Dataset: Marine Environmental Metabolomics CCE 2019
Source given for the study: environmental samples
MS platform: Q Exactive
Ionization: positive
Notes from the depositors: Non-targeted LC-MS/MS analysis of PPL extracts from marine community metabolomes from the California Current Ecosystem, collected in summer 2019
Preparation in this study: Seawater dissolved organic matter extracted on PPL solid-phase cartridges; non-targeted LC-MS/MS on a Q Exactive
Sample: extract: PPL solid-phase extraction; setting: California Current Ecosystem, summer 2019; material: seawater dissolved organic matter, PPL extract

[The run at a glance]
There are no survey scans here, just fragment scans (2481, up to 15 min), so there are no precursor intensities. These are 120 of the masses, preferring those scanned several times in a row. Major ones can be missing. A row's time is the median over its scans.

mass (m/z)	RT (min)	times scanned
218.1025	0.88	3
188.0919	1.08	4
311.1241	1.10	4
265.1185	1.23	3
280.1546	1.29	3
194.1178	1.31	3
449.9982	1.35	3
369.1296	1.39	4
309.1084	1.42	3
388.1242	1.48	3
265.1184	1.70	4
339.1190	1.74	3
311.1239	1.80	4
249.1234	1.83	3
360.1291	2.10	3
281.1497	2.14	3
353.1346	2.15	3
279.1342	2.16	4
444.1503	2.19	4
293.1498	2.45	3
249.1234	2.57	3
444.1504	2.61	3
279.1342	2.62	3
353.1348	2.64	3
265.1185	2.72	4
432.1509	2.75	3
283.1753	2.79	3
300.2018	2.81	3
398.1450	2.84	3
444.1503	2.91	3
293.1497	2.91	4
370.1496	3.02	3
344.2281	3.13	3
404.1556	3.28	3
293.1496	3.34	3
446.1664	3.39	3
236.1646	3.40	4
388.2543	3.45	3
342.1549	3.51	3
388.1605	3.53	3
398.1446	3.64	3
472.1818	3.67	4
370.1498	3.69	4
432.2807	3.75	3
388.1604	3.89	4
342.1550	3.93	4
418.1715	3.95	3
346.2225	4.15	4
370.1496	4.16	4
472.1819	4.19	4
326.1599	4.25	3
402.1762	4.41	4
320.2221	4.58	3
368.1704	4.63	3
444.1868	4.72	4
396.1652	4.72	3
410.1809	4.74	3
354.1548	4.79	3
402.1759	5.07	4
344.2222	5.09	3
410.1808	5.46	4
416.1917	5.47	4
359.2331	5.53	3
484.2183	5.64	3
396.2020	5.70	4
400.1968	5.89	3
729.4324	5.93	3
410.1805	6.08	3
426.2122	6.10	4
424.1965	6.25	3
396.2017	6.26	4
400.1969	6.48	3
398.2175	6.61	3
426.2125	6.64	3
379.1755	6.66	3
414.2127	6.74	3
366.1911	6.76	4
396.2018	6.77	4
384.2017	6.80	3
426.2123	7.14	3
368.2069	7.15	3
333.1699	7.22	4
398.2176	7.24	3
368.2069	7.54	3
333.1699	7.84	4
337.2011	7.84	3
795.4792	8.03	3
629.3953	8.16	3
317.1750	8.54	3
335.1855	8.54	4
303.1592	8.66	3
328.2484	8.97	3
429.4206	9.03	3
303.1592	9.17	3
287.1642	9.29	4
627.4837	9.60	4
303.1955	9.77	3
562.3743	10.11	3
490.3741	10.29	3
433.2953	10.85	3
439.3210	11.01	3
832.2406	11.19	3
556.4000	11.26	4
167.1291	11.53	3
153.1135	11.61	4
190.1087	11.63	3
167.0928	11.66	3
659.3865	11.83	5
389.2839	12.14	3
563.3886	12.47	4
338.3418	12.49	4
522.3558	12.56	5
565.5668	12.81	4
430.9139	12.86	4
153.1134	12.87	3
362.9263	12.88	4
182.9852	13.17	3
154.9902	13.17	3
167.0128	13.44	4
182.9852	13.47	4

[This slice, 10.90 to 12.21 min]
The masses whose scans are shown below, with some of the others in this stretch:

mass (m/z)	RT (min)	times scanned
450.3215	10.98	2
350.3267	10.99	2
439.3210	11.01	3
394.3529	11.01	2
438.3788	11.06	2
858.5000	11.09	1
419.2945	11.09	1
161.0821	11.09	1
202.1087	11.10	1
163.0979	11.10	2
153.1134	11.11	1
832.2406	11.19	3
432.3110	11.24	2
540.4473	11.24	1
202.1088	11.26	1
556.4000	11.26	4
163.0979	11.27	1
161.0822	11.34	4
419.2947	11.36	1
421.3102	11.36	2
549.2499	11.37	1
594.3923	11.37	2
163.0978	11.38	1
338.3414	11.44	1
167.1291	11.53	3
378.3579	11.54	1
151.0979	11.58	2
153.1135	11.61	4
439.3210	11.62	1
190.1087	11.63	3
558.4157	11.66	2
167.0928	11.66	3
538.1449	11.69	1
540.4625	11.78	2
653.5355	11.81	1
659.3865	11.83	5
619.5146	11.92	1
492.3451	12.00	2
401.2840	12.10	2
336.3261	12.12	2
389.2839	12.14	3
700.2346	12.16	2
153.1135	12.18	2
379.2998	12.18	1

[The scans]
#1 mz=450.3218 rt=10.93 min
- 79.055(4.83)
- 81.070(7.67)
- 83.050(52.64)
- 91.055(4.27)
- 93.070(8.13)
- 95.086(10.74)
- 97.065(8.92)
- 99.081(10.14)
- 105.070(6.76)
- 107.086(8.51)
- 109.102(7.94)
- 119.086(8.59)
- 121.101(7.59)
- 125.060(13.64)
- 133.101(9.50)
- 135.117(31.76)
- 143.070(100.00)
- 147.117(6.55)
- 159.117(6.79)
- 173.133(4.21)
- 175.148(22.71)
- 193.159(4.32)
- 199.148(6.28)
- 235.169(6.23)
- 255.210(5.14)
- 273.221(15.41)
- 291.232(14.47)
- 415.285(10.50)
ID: Peaks explained: 175.148 C13H19+, 143.070 C7H11O3+, 135.117 C10H15+, 83.050 C5H7O+. The ion is C26H44NO5+.

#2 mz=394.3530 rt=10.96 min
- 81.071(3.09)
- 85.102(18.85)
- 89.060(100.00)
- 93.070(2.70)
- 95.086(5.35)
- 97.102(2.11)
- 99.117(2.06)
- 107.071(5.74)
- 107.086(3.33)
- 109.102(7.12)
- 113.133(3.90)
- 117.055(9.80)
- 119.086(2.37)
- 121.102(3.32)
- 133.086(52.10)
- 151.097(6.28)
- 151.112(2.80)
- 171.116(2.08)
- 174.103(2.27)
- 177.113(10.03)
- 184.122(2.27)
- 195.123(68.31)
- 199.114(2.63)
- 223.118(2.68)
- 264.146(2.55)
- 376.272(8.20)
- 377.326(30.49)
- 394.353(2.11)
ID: Fragments: 195.123 C8H19O5+, 151.097 C6H15O4+, 117.055 C5H9O3+, 109.102 C8H13+, 107.071 C4H11O3+, 85.102 C6H13+. Likely formula C21H44O5 ([M+NH4]+, ion C21H48NO5+).
Structure candidates for C21H44O5 [M+NH4]+, most likely first: 2-[2-[2-(2-tridecoxyethoxy)ethoxy]ethoxy]ethanol, CCCCCCCCCCCCCOCCOCCOCCOCCO 0.13 | 2-[2-[2-(2-tridecan-7-yloxyethoxy)ethoxy]ethoxy]ethanol, CCCCCCC(CCCCCC)OCCOCCOCCOCCO 0.06 | CCCCCCCCCCCC(C)OCCOCCOCCOCCO (in silico) 0.04 | something else 0.77

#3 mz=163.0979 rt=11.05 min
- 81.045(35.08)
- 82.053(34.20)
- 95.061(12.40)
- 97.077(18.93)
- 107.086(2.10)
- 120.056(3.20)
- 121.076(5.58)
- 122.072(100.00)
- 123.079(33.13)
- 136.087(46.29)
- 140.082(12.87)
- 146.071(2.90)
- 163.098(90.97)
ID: Fragment formulas: 136.087 C7H10N3+, 122.072 C6H8N3+. The ion is C8H11N4+.

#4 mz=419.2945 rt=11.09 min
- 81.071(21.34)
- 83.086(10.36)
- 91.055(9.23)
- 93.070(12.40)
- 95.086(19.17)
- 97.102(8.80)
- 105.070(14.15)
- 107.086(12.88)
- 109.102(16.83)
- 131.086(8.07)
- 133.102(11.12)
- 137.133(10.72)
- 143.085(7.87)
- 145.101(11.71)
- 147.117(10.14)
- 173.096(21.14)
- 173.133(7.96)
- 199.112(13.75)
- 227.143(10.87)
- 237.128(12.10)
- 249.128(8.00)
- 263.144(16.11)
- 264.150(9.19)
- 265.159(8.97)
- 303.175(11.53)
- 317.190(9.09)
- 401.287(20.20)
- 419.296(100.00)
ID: Peaks explained: 401.287 C29H37O+, 173.096 C12H13O+, 81.071 C6H9+. Ion formula probably C29H39O2+.

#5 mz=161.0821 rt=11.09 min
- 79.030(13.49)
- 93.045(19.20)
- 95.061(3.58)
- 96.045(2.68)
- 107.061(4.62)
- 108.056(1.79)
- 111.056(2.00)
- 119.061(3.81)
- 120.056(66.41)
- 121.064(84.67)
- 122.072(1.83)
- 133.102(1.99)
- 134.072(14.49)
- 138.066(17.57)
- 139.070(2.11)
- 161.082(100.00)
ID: Assigned product ions: 134.072 C7H8N3+, 120.056 C6H6N3+, 93.045 C5H5N2+. The ion is C8H9N4+.

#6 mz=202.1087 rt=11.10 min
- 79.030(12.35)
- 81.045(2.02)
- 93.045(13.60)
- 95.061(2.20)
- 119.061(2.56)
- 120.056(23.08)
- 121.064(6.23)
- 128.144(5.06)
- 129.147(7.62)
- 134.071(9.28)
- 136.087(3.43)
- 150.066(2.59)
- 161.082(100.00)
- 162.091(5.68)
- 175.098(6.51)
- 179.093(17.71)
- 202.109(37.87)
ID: Assigned ions: 175.098 C9H11N4+, 161.082 C8H9N4+, 134.071 C7H8N3+, 120.056 C6H6N3+, 93.045 C5H5N2+, 79.030 C4H3N2+. The ion is C10H12N5+.

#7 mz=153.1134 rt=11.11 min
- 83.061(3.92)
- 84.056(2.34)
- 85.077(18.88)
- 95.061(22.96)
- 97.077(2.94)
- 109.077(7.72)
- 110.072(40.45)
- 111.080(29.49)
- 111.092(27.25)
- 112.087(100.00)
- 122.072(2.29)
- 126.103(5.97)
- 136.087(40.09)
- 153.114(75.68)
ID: Fragment formulas: 112.087 C5H10N3+, 110.072 C5H8N3+. The ion is C7H13N4+.

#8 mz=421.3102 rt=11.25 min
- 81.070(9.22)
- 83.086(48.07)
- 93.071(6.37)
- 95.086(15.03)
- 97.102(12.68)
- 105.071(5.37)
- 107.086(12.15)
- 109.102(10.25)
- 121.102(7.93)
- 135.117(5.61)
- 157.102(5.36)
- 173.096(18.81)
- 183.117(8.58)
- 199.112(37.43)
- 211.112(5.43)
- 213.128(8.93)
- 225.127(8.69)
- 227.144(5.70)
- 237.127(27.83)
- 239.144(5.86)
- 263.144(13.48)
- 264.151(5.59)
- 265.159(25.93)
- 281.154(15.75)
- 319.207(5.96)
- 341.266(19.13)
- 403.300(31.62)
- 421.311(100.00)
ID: Fragment formulas: 403.300 C29H39O+, 237.127 C17H17O+, 199.112 C14H15O+, 83.086 C6H11+. The ion is C29H41O2+.

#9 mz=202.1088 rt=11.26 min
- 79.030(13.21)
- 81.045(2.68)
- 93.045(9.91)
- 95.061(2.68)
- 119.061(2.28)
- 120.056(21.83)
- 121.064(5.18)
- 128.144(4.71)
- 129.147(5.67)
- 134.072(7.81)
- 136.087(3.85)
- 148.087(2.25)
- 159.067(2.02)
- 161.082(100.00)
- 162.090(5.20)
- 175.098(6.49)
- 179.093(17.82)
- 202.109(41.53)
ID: Fragment formulas: 161.082 C8H9N4+, 120.056 C6H6N3+, 79.030 C4H3N2+. The ion is C10H12N5+.

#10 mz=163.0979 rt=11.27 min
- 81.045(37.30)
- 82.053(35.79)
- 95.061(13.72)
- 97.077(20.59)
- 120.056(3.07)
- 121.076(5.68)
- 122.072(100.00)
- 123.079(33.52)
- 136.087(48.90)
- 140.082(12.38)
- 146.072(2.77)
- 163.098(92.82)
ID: Peaks explained: 136.087 C7H10N3+, 122.072 C6H8N3+. The ion is C8H11N4+.

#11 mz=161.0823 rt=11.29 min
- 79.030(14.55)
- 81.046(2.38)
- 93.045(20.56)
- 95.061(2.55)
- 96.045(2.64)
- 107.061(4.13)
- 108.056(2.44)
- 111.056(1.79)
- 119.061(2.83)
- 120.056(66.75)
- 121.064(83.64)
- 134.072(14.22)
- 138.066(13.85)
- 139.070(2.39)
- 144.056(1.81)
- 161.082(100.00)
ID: Assigned ions: 134.072 C7H8N3+, 120.056 C6H6N3+, 93.045 C5H5N2+, 79.030 C4H3N2+. The ion is C8H9N4+.

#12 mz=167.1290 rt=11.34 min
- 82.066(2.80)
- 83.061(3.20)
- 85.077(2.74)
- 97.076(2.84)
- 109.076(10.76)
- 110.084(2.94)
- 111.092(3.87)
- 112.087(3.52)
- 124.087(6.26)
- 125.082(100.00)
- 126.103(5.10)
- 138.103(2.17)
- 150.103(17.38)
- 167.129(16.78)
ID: Peaks explained: 150.103 C8H12N3+, 125.082 C5H9N4+, 124.087 C6H10N3+, 109.076 C6H9N2+. Likely formula C8H14N4 ([M+H]+, ion C8H15N4+).

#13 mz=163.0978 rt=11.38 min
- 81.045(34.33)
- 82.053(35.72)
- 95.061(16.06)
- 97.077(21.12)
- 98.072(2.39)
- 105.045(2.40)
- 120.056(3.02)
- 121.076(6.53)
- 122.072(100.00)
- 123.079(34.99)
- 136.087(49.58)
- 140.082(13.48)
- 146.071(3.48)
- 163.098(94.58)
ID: Fragment formulas: 136.087 C7H10N3+, 122.072 C6H8N3+, 121.076 C7H9N2+, 97.077 C5H9N2+, 95.061 C5H7N2+, 81.045 C4H5N2+. The ion is C8H11N4+.

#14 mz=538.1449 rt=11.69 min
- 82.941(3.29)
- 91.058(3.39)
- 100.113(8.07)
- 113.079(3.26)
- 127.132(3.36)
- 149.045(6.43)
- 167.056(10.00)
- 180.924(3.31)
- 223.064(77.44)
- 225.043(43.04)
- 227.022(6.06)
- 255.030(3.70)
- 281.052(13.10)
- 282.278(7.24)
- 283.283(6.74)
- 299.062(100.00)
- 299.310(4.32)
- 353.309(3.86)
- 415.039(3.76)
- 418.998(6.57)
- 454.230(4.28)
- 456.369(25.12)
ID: Small ions: 149.045 C5H9O5+, 100.113 C6H14N+.

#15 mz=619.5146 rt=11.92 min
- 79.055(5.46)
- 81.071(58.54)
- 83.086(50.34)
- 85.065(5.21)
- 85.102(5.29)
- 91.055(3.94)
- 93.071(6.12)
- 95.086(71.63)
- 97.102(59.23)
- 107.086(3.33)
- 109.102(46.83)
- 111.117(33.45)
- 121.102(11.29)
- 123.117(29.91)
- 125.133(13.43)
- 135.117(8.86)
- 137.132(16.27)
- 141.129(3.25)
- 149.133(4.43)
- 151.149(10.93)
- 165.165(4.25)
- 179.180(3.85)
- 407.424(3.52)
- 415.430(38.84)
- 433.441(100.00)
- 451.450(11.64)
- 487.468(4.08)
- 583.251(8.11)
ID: Assigned ions: 97.102 C7H13+, 95.086 C7H11+. Likely formula C35H70O8 ([M+H]+, ion C35H71O8+).

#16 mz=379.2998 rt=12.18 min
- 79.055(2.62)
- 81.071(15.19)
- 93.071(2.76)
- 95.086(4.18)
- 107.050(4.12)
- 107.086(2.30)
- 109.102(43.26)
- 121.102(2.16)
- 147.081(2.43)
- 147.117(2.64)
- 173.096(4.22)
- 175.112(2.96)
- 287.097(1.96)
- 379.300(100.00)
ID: Ion formula probably C27H39O+. This spectrum alone may not be enough to confirm it.

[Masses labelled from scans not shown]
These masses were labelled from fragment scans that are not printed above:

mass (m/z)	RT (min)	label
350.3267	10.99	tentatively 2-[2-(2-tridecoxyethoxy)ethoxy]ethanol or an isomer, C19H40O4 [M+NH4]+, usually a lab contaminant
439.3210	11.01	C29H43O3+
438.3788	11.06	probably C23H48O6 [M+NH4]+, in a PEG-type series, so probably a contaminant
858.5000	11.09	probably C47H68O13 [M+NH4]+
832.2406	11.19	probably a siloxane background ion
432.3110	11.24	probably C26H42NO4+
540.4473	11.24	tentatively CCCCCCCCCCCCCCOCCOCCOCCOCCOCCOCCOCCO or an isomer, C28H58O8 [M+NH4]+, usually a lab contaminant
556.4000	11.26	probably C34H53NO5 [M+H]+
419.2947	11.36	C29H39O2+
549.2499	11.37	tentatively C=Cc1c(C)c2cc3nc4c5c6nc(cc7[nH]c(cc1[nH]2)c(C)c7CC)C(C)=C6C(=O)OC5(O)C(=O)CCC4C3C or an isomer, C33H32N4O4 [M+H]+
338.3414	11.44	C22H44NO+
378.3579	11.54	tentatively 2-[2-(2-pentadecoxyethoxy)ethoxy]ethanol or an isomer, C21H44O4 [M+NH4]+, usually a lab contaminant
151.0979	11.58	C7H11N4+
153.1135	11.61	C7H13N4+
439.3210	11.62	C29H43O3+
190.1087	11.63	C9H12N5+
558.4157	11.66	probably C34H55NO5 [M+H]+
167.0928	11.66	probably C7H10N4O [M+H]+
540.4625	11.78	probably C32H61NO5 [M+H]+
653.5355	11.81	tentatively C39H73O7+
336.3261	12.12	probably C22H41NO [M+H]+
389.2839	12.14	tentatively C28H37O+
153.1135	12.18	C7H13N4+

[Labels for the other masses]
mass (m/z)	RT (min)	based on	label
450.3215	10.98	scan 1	C26H44NO5+
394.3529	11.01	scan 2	probably C21H44O5 [M+NH4]+, in a PEG-type series, so probably a contaminant
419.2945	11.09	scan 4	tentatively C29H39O2+
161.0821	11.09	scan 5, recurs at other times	C8H9N4+ (perhaps background, or a peak's tail)
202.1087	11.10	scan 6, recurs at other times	C10H12N5+ (perhaps background, or a peak's tail)
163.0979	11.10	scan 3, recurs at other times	C8H11N4+ (perhaps background, or a peak's tail)
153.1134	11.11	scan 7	C7H13N4+
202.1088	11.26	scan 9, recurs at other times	C10H12N5+ (perhaps background, or a peak's tail)
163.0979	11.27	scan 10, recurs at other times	C8H11N4+ (perhaps background, or a peak's tail)
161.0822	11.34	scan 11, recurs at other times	C8H9N4+ (perhaps background, or a peak's tail)
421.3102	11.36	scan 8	C29H41O2+
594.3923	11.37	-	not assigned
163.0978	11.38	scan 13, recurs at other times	C8H11N4+ (perhaps background, or a peak's tail)
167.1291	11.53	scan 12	probably C8H14N4 [M+H]+
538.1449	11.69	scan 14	not assigned
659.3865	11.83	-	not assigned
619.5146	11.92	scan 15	probably C35H70O8 [M+H]+
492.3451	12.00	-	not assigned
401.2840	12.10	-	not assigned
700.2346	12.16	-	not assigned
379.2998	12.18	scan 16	tentatively C27H39O+